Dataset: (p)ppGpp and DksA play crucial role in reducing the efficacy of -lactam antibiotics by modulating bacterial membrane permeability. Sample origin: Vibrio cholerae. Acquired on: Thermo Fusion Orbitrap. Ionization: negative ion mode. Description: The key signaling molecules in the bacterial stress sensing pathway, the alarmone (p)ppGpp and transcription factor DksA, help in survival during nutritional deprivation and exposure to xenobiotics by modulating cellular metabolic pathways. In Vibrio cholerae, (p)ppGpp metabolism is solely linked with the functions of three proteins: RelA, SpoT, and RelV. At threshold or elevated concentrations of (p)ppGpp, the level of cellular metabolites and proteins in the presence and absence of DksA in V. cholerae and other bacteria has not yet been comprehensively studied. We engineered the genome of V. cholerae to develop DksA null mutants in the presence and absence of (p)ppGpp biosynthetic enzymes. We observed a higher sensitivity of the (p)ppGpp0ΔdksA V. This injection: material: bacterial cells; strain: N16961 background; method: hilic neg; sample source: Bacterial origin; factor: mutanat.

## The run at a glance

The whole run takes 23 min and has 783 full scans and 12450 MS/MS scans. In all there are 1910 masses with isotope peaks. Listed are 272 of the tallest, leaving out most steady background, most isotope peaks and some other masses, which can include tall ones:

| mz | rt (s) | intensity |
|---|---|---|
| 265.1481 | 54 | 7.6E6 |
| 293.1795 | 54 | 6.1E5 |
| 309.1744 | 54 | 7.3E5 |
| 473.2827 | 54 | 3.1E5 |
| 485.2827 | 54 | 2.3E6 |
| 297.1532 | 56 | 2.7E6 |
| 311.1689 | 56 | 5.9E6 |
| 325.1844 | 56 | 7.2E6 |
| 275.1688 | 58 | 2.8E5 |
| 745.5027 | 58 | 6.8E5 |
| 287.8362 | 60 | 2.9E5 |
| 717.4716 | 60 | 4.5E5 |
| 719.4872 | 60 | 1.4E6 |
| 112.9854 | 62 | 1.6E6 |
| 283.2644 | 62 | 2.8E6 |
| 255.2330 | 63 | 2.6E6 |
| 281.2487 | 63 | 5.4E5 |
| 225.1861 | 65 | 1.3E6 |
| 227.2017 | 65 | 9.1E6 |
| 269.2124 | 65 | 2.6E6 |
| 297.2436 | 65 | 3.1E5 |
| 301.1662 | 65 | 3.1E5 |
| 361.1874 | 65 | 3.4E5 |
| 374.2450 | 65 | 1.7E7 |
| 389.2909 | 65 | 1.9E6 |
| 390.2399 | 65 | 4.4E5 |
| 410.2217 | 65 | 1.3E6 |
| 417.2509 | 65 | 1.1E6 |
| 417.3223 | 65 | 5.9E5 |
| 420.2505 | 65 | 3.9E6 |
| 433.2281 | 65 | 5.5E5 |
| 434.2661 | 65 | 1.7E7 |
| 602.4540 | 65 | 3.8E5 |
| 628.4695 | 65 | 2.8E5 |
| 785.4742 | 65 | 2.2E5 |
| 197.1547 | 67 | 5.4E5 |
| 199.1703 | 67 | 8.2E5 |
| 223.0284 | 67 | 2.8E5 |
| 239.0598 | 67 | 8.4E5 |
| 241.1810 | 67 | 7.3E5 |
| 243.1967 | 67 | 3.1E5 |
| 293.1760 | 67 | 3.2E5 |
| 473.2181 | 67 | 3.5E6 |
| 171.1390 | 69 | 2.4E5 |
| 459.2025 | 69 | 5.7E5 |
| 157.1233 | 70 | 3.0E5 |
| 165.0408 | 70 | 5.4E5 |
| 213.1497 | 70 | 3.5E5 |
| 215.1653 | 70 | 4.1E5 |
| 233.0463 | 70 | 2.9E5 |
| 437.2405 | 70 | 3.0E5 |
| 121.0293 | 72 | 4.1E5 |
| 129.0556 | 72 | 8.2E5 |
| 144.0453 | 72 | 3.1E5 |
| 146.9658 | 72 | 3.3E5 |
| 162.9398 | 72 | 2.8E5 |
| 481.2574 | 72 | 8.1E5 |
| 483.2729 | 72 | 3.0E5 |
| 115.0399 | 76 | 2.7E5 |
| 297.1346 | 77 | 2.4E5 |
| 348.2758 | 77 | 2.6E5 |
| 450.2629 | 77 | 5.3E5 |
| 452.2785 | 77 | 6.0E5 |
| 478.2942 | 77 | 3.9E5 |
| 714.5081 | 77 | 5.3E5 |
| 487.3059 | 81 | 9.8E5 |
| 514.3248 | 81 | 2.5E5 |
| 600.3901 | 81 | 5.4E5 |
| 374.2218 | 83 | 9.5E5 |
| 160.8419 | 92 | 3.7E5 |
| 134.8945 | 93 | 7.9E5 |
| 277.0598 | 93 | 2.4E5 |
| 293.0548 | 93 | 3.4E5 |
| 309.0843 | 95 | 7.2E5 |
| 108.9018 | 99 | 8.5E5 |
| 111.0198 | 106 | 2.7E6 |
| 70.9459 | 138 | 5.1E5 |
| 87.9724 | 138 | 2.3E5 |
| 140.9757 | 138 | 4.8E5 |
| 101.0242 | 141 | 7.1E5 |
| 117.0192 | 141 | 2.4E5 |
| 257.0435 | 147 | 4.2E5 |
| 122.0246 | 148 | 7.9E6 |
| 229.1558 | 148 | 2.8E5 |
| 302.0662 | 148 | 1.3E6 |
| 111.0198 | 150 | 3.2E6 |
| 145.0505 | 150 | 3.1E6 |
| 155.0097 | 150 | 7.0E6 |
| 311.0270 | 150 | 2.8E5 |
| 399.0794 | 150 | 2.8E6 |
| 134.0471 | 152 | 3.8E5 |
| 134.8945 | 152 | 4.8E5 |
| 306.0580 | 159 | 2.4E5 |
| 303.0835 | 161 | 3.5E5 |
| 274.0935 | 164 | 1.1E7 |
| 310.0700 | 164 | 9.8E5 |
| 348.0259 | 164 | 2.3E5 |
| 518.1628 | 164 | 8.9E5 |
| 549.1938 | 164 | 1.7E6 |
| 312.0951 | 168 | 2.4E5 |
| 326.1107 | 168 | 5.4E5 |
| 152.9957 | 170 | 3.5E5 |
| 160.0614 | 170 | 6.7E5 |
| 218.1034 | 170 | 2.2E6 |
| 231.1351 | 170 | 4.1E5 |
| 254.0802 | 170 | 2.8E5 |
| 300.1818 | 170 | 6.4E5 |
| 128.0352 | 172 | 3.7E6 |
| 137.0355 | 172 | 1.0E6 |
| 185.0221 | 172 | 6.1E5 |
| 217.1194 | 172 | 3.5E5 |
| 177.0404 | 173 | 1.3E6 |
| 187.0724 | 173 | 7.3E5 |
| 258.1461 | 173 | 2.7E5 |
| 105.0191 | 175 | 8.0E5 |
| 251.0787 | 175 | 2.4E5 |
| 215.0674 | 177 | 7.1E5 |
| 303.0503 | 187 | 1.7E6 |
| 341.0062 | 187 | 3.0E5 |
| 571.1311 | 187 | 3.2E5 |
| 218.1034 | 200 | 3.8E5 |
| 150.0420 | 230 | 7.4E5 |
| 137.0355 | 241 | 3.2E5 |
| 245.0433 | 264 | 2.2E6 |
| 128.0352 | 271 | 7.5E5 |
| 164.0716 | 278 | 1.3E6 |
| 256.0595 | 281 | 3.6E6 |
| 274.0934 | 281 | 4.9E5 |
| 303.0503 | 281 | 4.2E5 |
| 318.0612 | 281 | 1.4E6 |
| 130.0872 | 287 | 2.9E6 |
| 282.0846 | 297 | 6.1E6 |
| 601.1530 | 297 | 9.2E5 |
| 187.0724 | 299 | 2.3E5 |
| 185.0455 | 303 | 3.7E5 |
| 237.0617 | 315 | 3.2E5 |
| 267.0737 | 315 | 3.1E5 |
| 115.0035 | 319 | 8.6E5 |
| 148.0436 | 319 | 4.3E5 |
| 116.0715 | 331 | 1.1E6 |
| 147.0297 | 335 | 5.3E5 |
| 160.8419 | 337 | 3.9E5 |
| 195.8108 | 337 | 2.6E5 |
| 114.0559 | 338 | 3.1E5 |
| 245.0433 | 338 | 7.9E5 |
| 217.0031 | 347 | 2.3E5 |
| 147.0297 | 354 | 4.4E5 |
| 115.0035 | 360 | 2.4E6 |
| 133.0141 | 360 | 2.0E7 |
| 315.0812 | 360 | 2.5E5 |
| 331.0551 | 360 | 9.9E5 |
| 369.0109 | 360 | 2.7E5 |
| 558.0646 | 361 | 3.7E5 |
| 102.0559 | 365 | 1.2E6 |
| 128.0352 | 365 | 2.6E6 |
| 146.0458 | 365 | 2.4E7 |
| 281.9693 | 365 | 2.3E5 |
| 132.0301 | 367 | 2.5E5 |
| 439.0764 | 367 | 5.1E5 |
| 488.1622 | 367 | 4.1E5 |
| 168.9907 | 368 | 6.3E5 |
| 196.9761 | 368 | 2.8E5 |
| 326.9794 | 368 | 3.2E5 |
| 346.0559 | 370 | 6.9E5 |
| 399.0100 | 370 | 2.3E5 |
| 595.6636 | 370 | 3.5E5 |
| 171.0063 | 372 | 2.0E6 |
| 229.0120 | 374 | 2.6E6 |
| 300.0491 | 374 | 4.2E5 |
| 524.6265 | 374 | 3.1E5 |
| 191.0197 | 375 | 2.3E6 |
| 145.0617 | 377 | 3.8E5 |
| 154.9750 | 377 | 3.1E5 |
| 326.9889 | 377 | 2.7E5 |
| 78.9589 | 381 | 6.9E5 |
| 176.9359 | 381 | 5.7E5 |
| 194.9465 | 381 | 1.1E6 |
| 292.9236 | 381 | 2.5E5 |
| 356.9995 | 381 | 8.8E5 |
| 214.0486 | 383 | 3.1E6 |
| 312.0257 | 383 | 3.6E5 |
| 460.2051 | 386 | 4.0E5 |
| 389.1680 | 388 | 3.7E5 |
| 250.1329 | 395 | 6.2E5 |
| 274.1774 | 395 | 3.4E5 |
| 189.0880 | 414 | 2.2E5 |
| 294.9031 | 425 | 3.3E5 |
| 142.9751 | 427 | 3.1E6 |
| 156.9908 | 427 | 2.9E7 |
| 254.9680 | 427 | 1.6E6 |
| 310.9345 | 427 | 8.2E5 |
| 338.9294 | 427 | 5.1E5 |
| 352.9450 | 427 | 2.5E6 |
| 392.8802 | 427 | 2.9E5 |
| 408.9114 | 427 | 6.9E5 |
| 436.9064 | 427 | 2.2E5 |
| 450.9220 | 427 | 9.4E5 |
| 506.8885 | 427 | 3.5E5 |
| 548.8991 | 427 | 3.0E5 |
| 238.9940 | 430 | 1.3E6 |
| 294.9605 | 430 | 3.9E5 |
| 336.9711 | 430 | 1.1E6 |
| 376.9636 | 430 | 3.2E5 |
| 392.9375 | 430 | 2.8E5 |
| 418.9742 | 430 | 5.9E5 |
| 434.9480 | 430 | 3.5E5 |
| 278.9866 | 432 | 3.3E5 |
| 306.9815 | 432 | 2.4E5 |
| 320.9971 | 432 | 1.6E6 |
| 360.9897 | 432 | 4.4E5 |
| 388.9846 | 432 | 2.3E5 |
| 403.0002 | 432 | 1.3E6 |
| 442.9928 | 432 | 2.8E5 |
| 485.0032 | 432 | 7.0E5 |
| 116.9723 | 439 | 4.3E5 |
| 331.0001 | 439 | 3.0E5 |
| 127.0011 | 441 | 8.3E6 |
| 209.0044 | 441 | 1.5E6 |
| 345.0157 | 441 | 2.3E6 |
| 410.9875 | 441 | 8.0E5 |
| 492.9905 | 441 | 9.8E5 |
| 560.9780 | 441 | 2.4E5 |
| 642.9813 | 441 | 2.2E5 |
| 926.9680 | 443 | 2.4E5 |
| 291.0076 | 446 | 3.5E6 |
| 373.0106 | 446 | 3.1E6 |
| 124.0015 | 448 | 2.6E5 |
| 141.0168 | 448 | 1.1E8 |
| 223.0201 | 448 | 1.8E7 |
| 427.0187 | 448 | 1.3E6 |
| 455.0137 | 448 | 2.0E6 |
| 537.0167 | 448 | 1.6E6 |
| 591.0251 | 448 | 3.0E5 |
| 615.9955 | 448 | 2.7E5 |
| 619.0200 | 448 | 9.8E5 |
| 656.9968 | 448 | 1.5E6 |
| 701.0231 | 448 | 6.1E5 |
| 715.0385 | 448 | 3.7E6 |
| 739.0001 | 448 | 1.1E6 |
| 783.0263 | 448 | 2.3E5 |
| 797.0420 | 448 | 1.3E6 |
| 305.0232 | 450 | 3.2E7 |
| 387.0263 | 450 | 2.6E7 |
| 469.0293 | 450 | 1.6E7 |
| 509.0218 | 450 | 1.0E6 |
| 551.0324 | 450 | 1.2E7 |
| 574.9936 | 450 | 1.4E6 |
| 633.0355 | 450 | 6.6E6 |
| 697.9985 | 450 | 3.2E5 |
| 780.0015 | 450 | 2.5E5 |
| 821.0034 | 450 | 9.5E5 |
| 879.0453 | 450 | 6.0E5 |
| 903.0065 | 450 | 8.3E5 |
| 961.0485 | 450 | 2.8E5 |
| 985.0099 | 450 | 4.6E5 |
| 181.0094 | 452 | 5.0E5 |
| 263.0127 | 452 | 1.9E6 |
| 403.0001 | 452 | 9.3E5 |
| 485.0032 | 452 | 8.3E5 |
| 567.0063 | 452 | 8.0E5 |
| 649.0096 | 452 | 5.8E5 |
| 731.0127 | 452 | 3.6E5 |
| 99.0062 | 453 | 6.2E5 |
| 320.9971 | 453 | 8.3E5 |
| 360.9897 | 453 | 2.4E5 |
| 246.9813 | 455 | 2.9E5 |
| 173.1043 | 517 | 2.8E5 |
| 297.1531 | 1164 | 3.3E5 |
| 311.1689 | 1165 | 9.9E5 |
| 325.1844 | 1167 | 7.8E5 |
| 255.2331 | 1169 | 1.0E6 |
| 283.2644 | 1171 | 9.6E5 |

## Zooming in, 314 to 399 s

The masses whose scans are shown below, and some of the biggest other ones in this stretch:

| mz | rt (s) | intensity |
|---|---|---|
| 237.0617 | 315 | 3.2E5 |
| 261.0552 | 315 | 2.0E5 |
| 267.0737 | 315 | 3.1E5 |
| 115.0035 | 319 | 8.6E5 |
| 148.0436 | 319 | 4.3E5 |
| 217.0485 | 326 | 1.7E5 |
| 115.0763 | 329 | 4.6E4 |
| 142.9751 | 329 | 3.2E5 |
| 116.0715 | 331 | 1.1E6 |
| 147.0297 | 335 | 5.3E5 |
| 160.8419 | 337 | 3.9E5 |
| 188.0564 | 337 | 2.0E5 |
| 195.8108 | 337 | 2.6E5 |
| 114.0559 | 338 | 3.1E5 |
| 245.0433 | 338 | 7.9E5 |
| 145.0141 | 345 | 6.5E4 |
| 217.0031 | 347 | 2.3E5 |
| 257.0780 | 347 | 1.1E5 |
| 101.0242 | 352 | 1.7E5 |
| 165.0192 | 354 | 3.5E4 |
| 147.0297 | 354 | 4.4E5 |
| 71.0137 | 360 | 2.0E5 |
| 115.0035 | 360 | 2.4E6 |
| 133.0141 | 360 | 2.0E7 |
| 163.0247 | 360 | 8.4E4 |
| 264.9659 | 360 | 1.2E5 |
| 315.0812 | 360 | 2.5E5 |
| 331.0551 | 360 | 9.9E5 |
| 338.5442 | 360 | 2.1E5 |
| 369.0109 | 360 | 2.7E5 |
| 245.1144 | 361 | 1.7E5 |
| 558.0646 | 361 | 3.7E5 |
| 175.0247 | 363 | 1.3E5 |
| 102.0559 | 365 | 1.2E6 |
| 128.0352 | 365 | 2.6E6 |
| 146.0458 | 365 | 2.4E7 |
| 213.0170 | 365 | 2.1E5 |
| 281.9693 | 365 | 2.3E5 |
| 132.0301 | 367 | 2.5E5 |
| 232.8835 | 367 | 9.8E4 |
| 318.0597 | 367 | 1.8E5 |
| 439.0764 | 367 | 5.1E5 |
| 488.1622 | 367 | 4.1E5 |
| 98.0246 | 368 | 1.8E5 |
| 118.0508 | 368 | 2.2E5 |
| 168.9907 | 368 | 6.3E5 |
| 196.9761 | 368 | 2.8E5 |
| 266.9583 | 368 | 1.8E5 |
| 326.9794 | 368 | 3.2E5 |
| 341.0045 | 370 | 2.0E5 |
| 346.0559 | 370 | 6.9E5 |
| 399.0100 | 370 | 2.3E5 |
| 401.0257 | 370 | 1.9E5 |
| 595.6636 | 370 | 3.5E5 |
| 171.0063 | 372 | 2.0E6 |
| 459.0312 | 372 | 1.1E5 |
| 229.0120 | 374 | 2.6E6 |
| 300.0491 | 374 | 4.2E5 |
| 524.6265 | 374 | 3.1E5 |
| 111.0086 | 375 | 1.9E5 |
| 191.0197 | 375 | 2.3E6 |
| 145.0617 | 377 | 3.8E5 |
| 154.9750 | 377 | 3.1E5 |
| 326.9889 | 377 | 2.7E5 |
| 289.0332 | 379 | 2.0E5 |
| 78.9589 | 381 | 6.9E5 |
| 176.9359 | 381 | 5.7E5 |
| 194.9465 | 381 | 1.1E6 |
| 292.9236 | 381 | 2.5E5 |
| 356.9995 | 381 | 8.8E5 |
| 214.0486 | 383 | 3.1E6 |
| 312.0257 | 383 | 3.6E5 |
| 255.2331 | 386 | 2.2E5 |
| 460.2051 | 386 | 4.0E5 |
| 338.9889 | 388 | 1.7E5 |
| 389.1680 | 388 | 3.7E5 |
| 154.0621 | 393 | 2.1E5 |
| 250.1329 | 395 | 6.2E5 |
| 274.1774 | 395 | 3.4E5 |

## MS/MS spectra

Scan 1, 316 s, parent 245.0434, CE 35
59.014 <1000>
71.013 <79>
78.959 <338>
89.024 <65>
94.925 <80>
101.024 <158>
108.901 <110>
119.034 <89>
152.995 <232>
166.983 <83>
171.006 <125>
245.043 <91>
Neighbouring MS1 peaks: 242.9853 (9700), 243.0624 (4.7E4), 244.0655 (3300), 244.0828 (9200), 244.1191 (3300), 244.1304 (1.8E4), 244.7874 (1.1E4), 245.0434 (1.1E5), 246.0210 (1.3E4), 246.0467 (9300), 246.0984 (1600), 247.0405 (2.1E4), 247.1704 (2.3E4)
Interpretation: The ion is C6H14O8P-. Likely class: Organic phosphoric acids and derivatives.
Annotated peaks:
- 245.043: precursor
- 171.006: C3H8O6P-
- 152.995: C3H6O5P-
- 119.034: C4H7O4-
- 101.024: C4H5O3-
- 89.024: C3H5O3-
- 78.959: O3P-
- 71.013: C3H3O2-
- 59.014: C2H3O2-

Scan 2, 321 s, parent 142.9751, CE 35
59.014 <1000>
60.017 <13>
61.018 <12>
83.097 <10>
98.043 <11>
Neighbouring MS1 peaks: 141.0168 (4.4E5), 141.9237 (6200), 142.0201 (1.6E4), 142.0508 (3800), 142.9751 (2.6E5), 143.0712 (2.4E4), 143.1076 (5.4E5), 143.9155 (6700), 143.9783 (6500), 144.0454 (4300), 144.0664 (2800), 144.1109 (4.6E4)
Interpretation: Tentative composition C2H4ClO5-. This ion alone may not settle the call. The spectrum may be mixed.

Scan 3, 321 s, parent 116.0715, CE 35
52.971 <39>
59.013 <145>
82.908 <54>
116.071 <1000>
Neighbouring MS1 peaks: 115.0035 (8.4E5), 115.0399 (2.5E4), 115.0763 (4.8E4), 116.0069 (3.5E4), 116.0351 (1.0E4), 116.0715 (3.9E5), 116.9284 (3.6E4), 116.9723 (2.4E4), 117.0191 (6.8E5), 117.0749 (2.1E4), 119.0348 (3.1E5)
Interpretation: C5H10NO2-; most likely C5H11NO2 as [M-H]-. No structure assigned.
Annotated peaks:
- 116.071: precursor
- 59.013: C2H3O2-

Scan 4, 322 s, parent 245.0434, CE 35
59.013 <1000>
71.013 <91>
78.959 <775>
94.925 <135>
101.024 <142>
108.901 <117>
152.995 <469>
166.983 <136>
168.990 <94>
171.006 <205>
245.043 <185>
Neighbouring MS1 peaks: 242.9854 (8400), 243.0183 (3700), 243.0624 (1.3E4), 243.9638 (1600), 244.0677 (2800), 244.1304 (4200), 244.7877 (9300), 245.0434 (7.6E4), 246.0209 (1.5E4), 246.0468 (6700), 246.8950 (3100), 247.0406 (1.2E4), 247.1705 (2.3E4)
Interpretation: The ion is C6H14O8P-. Likely class: Organic phosphoric acids and derivatives.
Annotated peaks:
- 245.043: precursor
- 171.006: C3H8O6P-
- 168.990: C3H6O6P-
- 152.995: C3H6O5P-
- 101.024: C4H5O3-
- 78.959: O3P-
- 71.013: C3H3O2-
- 59.013: C2H3O2-

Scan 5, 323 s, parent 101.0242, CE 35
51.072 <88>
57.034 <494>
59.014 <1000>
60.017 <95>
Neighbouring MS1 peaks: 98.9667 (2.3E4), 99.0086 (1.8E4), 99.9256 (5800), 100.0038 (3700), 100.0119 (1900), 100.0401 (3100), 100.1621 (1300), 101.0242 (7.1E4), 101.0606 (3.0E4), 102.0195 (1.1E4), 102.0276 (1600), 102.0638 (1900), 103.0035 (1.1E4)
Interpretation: The ion is C4H5O3-.
Annotated peaks:
- 59.014: C2H3O2-
- 57.034: C3H5O-

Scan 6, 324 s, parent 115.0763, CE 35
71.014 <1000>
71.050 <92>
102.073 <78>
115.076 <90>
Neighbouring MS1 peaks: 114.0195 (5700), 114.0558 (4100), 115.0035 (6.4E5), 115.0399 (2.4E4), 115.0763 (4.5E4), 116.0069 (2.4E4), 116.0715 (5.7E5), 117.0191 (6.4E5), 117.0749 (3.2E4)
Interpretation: The ion is C6H11O2-.
Annotated peaks:
- 115.076: precursor
- 71.050: C4H7O-
- 71.014: C3H3O2-

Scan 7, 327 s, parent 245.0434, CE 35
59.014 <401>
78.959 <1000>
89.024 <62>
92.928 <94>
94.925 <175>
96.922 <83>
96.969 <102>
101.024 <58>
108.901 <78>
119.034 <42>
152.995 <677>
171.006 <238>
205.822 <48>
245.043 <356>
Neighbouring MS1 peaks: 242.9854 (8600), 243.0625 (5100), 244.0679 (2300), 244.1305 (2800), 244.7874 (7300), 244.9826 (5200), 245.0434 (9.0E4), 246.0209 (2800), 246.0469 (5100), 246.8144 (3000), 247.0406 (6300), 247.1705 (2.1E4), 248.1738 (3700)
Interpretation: The ion is C6H14O8P-. Likely class: Organic phosphoric acids and derivatives.
Annotated peaks:
- 245.043: precursor
- 171.006: C3H8O6P-
- 152.995: C3H6O5P-
- 119.034: C4H7O4-
- 101.024: C4H5O3-
- 96.969: H2O4P-
- 89.024: C3H5O3-
- 78.959: O3P-
- 59.014: C2H3O2-

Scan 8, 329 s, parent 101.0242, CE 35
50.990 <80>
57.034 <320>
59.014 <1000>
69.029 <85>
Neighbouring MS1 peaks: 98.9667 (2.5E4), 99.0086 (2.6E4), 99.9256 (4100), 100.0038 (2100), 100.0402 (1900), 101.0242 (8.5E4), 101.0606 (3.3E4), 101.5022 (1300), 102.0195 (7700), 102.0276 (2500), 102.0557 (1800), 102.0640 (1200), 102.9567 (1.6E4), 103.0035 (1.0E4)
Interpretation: The ion is C4H5O3-.
Annotated peaks:
- 59.014: C2H3O2-
- 57.034: C3H5O-

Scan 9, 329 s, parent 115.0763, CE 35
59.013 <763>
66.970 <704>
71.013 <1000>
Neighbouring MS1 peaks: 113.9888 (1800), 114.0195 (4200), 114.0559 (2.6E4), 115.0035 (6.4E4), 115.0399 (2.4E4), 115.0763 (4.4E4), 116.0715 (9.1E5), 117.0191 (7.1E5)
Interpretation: C6H11O2-; most likely C6H12O2 as [M-H]-. No structure assigned.
Annotated peaks:
- 71.013: C3H3O2-
- 59.013: C2H3O2-

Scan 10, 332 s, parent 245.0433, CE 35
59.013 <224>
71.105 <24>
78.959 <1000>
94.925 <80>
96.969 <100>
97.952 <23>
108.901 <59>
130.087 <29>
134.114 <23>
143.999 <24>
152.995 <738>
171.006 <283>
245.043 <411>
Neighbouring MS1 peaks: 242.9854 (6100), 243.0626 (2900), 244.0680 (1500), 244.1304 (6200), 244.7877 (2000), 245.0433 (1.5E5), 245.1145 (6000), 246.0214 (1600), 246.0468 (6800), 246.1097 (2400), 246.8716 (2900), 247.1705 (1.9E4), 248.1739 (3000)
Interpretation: The ion is C6H14O8P-.
Annotated peaks:
- 245.043: precursor
- 171.006: C3H8O6P-
- 152.995: C3H6O5P-
- 96.969: H2O4P-
- 78.959: O3P-
- 59.013: C2H3O2-

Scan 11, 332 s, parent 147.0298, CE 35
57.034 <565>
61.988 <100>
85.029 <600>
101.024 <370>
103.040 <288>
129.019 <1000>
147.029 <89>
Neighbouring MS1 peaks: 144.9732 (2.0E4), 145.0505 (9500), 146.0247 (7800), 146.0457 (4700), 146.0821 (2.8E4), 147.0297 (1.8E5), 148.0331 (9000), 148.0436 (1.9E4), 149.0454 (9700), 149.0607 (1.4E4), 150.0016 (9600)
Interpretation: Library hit: 2-Hydroxyglutaric acid; C5H8O5; [M-H]-; O=C(O)CCC(O)C(=O)O. The isomer 3-Hydroxyglutaric acid (O=C(O)CC(O)CC(=O)O) fits about as well.
Annotated peaks:
- 147.029: precursor
- 129.019: C5H5O4-
- 103.040: C4H7O3-
- 101.024: C4H5O3-
- 85.029: C4H5O2-
- 57.034: C3H5O-

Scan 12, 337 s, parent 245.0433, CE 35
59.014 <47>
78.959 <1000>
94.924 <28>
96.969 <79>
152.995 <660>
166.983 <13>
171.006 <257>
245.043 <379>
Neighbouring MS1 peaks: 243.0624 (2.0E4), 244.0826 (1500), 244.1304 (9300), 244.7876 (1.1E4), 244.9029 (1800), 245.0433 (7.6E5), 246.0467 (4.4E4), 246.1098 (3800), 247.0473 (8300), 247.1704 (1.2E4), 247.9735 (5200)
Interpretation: The ion is C6H14O8P-.
Annotated peaks:
- 245.043: precursor
- 171.006: C3H8O6P-
- 152.995: C3H6O5P-
- 96.969: H2O4P-
- 78.959: O3P-
- 59.014: C2H3O2-

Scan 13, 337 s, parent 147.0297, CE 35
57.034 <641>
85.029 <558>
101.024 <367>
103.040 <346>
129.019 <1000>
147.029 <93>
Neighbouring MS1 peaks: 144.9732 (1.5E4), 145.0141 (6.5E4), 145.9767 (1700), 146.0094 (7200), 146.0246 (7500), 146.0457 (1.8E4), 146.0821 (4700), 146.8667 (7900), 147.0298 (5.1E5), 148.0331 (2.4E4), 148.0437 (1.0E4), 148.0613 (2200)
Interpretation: Neutral formula C5H8O5 ([M-H]-); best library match 2-Hydroxyglutaric acid, SMILES O=C(O)CCC(O)C(=O)O. The isomer 3-Hydroxyglutaric acid (O=C(O)CC(O)CC(=O)O) fits about as well.
Annotated peaks:
- 147.029: precursor
- 129.019: C5H5O4-
- 103.040: C4H7O3-
- 101.024: C4H5O3-
- 85.029: C4H5O2-
- 57.034: C3H5O-

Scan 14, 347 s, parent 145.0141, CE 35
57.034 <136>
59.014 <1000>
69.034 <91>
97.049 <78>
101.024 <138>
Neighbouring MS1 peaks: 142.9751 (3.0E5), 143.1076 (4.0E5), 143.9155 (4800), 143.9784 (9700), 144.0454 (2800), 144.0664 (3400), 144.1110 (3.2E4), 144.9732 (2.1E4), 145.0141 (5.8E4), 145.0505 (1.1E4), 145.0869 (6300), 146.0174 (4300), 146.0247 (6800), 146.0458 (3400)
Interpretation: C5H5O5-; most likely C5H6O5 as [M-H]-. No structure assigned.
Possible structures for C5H6O5 [M-H]- (probability):
- Acetonedicarboxylic acid, O=C(O)CC(=O)CC(=O)O (0.20)
- trioxocane-4,8-dione, O=C1CCCC(=O)OOO1 (0.04)
- none of these (0.76)
Annotated peaks:
- 101.024: C4H5O3-
- 59.014: C2H3O2-
- 57.034: C3H5O-

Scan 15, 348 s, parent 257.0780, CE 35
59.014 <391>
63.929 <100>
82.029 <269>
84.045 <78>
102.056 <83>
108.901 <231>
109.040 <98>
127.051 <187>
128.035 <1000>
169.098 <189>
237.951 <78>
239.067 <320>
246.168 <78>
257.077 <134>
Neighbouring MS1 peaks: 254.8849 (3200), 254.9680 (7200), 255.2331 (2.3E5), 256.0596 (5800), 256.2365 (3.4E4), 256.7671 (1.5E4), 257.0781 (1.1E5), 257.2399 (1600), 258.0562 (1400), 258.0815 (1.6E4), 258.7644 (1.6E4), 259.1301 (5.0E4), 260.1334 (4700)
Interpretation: The ion is C10H13N2O6-. Likely class: Carboxylic acids and derivatives.
Annotated peaks:
- 257.077: precursor
- 239.067: C10H11N2O5-
- 169.098: C8H13N2O2-
- 128.035: C5H6NO3-
- 127.051: C5H7N2O2-
- 109.040: C5H5N2O-
- 102.056: C4H8NO2-
- 84.045: C4H6NO-
- 82.029: C4H4NO-
- 59.014: C2H3O2-

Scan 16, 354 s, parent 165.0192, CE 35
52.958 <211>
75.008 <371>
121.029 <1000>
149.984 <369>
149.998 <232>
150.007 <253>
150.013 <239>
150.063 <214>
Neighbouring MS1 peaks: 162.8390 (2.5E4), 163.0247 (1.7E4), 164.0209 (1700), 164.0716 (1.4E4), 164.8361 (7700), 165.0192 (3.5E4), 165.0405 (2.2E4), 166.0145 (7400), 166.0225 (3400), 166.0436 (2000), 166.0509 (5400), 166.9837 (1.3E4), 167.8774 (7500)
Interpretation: C8H5O4-; most likely C8H6O4 as [M-H]-. No structure assigned. Much of the strong signal is not assigned to this ion.

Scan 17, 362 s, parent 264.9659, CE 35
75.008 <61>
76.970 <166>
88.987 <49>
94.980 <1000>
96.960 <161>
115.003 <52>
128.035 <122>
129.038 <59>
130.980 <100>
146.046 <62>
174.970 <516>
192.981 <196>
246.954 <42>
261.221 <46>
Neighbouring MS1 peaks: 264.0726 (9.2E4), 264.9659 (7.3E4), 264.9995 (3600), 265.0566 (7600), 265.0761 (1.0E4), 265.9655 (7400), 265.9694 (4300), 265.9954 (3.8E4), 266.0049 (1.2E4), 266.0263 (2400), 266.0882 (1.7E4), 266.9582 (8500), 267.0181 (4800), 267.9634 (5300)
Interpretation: Reads as inorganic or metal-containing ion.

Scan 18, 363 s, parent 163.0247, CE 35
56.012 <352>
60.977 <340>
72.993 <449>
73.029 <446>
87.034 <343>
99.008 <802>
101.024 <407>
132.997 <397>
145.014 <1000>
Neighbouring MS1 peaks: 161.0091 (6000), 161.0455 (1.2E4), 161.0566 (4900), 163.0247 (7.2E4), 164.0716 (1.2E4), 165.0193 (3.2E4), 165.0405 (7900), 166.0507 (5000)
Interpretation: The ion is C5H7O6-.
Annotated peaks:
- 145.014: C5H5O5-
- 101.024: C4H5O3-
- 99.008: C4H3O3-
- 73.029: C3H5O2-
- 72.993: C2HO3-

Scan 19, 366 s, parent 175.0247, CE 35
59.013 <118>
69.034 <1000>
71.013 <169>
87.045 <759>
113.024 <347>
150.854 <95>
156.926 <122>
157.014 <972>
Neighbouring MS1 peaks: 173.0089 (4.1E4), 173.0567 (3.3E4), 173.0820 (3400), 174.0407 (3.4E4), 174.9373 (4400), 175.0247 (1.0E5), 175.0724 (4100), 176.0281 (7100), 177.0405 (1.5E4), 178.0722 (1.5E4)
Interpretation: Level 2: Tricarballylic acid | C6H8O6 | [M-H]- | O=C(O)CC(CC(=O)O)C(=O)O.
Annotated peaks:
- 157.014: C6H5O5-
- 113.024: C5H5O3-
- 87.045: C4H7O2-
- 71.013: C3H3O2-
- 69.034: C4H5O-
- 59.013: C2H3O2- acetate or sugar cross-ring ion

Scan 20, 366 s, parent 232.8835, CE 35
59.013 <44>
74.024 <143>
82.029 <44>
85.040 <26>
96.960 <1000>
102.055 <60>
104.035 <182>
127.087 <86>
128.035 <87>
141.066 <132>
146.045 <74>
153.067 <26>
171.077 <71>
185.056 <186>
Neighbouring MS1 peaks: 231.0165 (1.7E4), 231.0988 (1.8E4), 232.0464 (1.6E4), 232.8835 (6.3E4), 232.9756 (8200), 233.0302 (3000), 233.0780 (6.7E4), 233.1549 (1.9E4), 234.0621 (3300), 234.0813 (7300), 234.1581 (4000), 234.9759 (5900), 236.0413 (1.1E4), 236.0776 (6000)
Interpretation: Formula: undetermined. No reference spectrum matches. The spectrum may be mixed.

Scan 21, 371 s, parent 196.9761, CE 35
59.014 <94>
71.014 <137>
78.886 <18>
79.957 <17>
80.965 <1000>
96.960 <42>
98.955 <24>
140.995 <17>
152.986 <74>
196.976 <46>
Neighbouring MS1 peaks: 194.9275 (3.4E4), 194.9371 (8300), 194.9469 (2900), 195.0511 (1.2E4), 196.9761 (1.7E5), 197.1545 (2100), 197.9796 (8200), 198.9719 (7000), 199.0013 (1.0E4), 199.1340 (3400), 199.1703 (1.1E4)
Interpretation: Reads as inorganic or metal-containing ion.

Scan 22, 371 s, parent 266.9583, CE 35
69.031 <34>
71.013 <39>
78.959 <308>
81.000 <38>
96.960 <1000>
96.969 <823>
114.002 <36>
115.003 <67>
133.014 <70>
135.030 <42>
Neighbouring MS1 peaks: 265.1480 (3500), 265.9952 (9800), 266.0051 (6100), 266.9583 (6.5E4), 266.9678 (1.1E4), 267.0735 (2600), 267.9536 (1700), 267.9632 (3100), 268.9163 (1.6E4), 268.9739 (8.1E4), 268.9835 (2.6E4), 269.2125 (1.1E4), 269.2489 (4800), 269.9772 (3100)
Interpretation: Reads as inorganic or metal-containing ion.

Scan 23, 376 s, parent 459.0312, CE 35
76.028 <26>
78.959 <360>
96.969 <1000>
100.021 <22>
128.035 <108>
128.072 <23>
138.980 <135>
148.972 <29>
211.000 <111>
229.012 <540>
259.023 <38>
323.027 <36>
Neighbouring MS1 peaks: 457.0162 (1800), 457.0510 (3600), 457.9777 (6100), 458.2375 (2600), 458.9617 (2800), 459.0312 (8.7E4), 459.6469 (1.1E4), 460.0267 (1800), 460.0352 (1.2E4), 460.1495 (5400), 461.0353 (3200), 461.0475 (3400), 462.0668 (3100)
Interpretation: The ion is C10H21O16P2-.
Annotated peaks:
- 229.012: C5H10O8P-
- 211.000: C5H8O7P-
- 138.980: C2H4O5P-
- 96.969: H2O4P-
- 78.959: O3P-

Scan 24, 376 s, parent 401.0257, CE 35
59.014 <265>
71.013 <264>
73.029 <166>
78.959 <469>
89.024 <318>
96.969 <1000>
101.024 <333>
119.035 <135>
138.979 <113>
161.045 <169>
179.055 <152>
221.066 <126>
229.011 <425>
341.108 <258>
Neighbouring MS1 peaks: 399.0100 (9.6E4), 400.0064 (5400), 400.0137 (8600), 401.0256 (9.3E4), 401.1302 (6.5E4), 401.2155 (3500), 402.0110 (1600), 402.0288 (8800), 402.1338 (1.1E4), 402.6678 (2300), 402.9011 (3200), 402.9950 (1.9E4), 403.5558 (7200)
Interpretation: Tentative composition C8H19O14P2-.
Annotated peaks:
- 229.011: C5H10O8P-
- 179.055: C6H11O6-
- 161.045: C6H9O5-
- 138.979: C2H4O5P-
- 119.035: C4H7O4-
- 101.024: C4H5O3-
- 96.969: H2O4P-
- 89.024: C3H5O3-
- 78.959: O3P-
- 73.029: C3H5O2-
- 71.013: C3H3O2-
- 59.014: C2H3O2-

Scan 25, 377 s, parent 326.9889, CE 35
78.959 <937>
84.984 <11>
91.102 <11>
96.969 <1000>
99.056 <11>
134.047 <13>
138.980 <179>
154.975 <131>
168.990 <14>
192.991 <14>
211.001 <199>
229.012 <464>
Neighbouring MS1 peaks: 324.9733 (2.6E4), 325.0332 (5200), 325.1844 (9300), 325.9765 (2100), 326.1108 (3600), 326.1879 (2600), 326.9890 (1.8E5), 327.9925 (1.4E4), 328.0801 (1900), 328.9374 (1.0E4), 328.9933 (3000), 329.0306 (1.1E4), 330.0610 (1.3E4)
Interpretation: The ion is C5H13O12P2-.
Annotated peaks:
- 229.012: C5H10O8P-
- 154.975: C2H4O6P-
- 138.980: C2H4O5P-
- 96.969: H2O4P-
- 78.959: O3P-

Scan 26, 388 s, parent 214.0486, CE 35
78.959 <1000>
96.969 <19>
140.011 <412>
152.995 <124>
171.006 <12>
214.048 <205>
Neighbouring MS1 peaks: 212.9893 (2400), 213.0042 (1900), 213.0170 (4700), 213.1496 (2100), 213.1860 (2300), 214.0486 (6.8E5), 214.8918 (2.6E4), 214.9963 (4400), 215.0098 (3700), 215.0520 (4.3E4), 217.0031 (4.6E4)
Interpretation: The ion is C5H13NO6P-.
Annotated peaks:
- 214.048: precursor
- 152.995: C3H6O5P-
- 140.011: C2H7NO4P-
- 78.959: O3P-

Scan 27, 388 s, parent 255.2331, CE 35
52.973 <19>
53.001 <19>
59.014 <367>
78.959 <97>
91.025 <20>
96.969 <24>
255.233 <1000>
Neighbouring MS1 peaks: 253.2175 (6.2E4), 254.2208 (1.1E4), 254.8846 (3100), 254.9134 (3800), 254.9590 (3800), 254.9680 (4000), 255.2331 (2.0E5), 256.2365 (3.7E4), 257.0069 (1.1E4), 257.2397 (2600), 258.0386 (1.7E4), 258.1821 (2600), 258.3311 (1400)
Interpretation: C16H31O2-; most likely C16H32O2 as [M-H]-. No structure assigned.
Possible structures for C16H32O2 [M-H]- (probability):
- Palmitic acid, CCCCCCCCCCCCCCCC(=O)O (0.45)
- Tetradecyl acetate, CCCCCCCCCCCCCCOC(C)=O (0.05)
- 3,13-dimethyltetradecanoic acid, CC(C)CCCCCCCCCC(C)CC(=O)O (0.04)
- none of these (0.46)
Annotated peaks:
- 255.233: precursor
- 59.014: C2H3O2-

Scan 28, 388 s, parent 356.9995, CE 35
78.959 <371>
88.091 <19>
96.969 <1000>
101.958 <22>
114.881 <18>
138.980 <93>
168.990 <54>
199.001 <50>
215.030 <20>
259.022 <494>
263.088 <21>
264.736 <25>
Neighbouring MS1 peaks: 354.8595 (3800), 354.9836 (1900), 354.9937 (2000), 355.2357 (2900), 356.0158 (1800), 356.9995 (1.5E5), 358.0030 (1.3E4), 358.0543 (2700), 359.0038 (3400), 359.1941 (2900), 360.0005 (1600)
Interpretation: The ion is C6H15O13P2-.
Annotated peaks:
- 259.022: C6H12O9P-
- 199.001: C4H8O7P-
- 168.990: C3H6O6P-
- 138.980: C2H4O5P-
- 96.969: H2O4P-
- 78.959: O3P-

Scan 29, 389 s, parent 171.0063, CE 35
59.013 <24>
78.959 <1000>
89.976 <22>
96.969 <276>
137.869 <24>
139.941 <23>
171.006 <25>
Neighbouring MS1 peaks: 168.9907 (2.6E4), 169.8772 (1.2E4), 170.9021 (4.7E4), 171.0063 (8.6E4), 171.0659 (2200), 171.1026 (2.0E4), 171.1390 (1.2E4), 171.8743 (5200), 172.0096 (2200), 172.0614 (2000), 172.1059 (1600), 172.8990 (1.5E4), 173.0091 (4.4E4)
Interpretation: The ion is C3H8O6P-.
Annotated peaks:
- 171.006: precursor
- 96.969: H2O4P-
- 78.959: O3P-

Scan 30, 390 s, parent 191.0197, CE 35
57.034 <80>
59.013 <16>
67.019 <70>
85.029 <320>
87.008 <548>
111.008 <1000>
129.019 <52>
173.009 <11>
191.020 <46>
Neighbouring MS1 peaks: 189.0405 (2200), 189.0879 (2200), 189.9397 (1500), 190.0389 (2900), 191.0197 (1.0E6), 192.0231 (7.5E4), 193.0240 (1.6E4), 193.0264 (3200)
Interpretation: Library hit: Citric acid; C6H8O7; [M-H]-; C(C(=O)O)C(O)(CC(=O)O)C(=O)O.
Annotated peaks:
- 191.020: precursor
- 129.019: C5H5O4-
- 111.008: C5H3O3-
- 87.008: C3H3O3-
- 85.029: C4H5O2-
- 67.019: C4H3O-
- 59.013: C2H3O2- acetate or sugar cross-ring ion
- 57.034: C3H5O-

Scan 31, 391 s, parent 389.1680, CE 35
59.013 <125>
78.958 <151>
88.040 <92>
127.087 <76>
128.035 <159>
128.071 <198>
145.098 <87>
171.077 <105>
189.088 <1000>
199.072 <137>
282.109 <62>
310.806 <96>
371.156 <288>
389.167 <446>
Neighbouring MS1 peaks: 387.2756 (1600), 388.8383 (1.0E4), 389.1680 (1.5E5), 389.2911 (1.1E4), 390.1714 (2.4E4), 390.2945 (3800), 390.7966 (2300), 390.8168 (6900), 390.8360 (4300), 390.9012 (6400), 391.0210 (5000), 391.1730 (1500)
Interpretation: C15H25N4O8-; most likely C15H26N4O8 as [M-H]-. No structure assigned.
Possible structures for C15H26N4O8 [M-H]- (probability):
- alanyl-gamma-glutamyl-meso-diaminopimelic acid, CC(N)C(=O)NC(CCC(=O)NC(CCCC(N)C(=O)O)C(=O)O)C(=O)O (0.45)
- CC(N)C(=O)NC(CCC(=O)O)C(=O)NC(CCCC(N)C(=O)O)C(=O)O (0.17)
- none of these (0.38)
Annotated peaks:
- 389.167: precursor
- 371.156: C15H23N4O7-
- 282.109: C12H16N3O5-
- 199.072: C8H11N2O4-
- 189.088: C7H13N2O4-
- 171.077: C7H11N2O3-
- 145.098: C6H13N2O2-
- 128.071: C6H10NO2-
- 128.035: C5H6NO3-
- 127.087: C6H11N2O-
- 88.040: C3H6NO2-
- 59.013: C2H3O2-

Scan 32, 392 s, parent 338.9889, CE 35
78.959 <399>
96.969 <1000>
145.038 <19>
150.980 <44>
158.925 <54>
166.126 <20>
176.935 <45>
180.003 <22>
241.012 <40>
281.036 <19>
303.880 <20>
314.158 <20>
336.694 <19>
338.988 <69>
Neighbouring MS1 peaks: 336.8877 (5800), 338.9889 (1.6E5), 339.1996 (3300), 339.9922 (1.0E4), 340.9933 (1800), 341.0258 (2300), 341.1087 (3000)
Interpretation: C6H13O12P2-; most likely C6H14O12P2 as [M-H]-. No structure assigned.
Annotated peaks:
- 338.988: precursor
- 150.980: C3H4O5P-
- 96.969: H2O4P-
- 78.959: O3P-

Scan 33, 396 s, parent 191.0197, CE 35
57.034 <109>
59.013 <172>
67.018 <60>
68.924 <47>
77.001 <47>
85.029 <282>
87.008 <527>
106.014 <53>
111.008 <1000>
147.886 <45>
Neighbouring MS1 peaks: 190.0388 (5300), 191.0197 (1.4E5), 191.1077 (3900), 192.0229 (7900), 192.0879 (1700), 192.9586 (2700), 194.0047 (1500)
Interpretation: [M-H]- of Citric acid (C6H8O7); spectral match. O=C(O)CC(O)(CC(=O)O)C(=O)O.
Annotated peaks:
- 111.008: C5H3O3-
- 87.008: C3H3O3-
- 85.029: C4H5O2-
- 67.018: C4H3O-
- 59.013: C2H3O2- acetate or sugar cross-ring ion
- 57.034: C3H5O-

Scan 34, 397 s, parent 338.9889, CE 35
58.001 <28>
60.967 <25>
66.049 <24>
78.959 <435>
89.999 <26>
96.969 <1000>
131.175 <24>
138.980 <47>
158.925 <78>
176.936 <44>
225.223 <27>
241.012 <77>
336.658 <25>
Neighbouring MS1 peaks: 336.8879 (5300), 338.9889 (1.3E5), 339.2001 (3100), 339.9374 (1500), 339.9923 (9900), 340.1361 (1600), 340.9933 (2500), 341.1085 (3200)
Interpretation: C6H13O12P2-; most likely C6H14O12P2 as [M-H]-. No structure assigned.
Annotated peaks:
- 241.012: C6H10O8P-
- 138.980: C2H4O5P-
- 96.969: H2O4P-
- 78.959: O3P-

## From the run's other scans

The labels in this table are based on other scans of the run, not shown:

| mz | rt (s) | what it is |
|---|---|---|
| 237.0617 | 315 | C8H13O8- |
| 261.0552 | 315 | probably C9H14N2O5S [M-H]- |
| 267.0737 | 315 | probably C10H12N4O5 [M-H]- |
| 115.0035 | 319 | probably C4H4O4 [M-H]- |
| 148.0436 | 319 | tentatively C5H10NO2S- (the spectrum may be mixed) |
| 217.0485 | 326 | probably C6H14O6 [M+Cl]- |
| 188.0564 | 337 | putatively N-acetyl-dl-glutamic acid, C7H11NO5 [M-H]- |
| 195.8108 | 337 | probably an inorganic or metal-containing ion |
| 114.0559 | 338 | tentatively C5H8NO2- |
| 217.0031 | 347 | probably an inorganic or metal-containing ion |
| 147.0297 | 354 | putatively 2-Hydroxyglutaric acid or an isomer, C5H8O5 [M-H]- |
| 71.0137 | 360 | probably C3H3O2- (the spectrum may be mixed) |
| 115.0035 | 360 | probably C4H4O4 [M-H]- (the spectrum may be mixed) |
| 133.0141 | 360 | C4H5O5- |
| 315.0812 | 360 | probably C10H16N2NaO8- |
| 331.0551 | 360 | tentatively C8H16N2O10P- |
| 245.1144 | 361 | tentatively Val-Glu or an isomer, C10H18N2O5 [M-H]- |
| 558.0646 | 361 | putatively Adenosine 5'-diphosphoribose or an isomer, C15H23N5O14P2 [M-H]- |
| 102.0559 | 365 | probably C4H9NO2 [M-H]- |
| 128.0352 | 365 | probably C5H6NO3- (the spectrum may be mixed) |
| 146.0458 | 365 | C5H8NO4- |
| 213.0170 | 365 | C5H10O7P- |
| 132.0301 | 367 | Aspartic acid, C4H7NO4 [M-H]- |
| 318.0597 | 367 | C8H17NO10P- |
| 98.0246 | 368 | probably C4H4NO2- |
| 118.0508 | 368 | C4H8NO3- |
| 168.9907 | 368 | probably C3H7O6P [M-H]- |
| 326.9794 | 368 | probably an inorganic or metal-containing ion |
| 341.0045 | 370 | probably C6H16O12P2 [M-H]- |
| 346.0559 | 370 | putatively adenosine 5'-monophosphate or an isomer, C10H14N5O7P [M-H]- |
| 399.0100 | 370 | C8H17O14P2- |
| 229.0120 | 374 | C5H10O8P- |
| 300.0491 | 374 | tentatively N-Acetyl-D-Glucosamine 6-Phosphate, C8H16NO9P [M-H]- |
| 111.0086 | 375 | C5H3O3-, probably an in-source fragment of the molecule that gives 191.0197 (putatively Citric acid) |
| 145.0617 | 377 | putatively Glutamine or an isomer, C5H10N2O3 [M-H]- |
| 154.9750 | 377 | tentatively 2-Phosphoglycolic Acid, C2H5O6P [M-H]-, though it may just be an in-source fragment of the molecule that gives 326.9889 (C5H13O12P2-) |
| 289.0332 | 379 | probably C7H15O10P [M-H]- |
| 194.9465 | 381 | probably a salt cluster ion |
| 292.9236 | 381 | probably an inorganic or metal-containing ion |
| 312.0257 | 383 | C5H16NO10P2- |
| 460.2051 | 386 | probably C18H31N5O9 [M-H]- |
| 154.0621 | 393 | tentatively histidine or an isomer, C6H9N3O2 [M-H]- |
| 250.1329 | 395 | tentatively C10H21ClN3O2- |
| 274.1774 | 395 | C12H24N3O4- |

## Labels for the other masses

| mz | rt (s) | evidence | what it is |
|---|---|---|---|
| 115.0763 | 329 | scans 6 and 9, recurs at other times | probably C6H12O2 [M-H]- (perhaps background, or a peak's tail) |
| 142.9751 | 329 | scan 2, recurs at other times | tentatively C2H4ClO5- (the spectrum may be mixed) (perhaps background, or a peak's tail) |
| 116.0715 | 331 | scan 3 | probably C5H11NO2 [M-H]- |
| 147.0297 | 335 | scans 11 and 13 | putatively 2-Hydroxyglutaric acid or an isomer, C5H8O5 [M-H]- |
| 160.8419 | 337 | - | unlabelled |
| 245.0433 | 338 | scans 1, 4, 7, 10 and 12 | C6H14O8P- |
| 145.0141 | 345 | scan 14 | probably C5H6O5 [M-H]- |
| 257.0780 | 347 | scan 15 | C10H13N2O6- |
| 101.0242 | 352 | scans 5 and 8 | C4H5O3- |
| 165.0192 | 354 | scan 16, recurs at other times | probably C8H6O4 [M-H]- (the spectrum may be mixed) (perhaps background, or a peak's tail) |
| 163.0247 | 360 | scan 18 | C5H7O6- |
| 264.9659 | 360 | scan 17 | probably an inorganic or metal-containing ion |
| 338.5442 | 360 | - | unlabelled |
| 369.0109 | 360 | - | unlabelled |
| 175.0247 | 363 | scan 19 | putatively Tricarballylic acid, C6H8O6 [M-H]- |
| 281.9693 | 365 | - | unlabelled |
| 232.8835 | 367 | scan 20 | unlabelled |
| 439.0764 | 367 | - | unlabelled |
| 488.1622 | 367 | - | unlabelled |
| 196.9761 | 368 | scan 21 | probably an inorganic or metal-containing ion |
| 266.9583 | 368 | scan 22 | probably an inorganic or metal-containing ion |
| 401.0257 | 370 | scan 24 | tentatively C8H19O14P2- |
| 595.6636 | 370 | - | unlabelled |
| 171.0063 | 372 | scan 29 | C3H8O6P- |
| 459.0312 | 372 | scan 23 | C10H21O16P2- |
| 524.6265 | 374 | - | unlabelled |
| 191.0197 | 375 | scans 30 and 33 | putatively Citric acid, C6H8O7 [M-H]- |
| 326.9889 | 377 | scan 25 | C5H13O12P2- |
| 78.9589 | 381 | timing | probably an in-source fragment of the molecule that gives 214.0486 (C5H13NO6P-) |
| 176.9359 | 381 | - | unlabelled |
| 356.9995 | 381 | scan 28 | C6H15O13P2- |
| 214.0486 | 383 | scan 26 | C5H13NO6P- |
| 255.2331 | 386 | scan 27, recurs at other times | probably C16H32O2 [M-H]- (perhaps background, or a peak's tail) |
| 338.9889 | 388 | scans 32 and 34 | probably C6H14O12P2 [M-H]- |
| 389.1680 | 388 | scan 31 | probably C15H26N4O8 [M-H]- |

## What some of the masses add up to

- At 375 s, 2 masses probably come from one molecule, putatively Citric acid (C6H8O7): 191.0197 [M-H]- and 111.0086 fragment.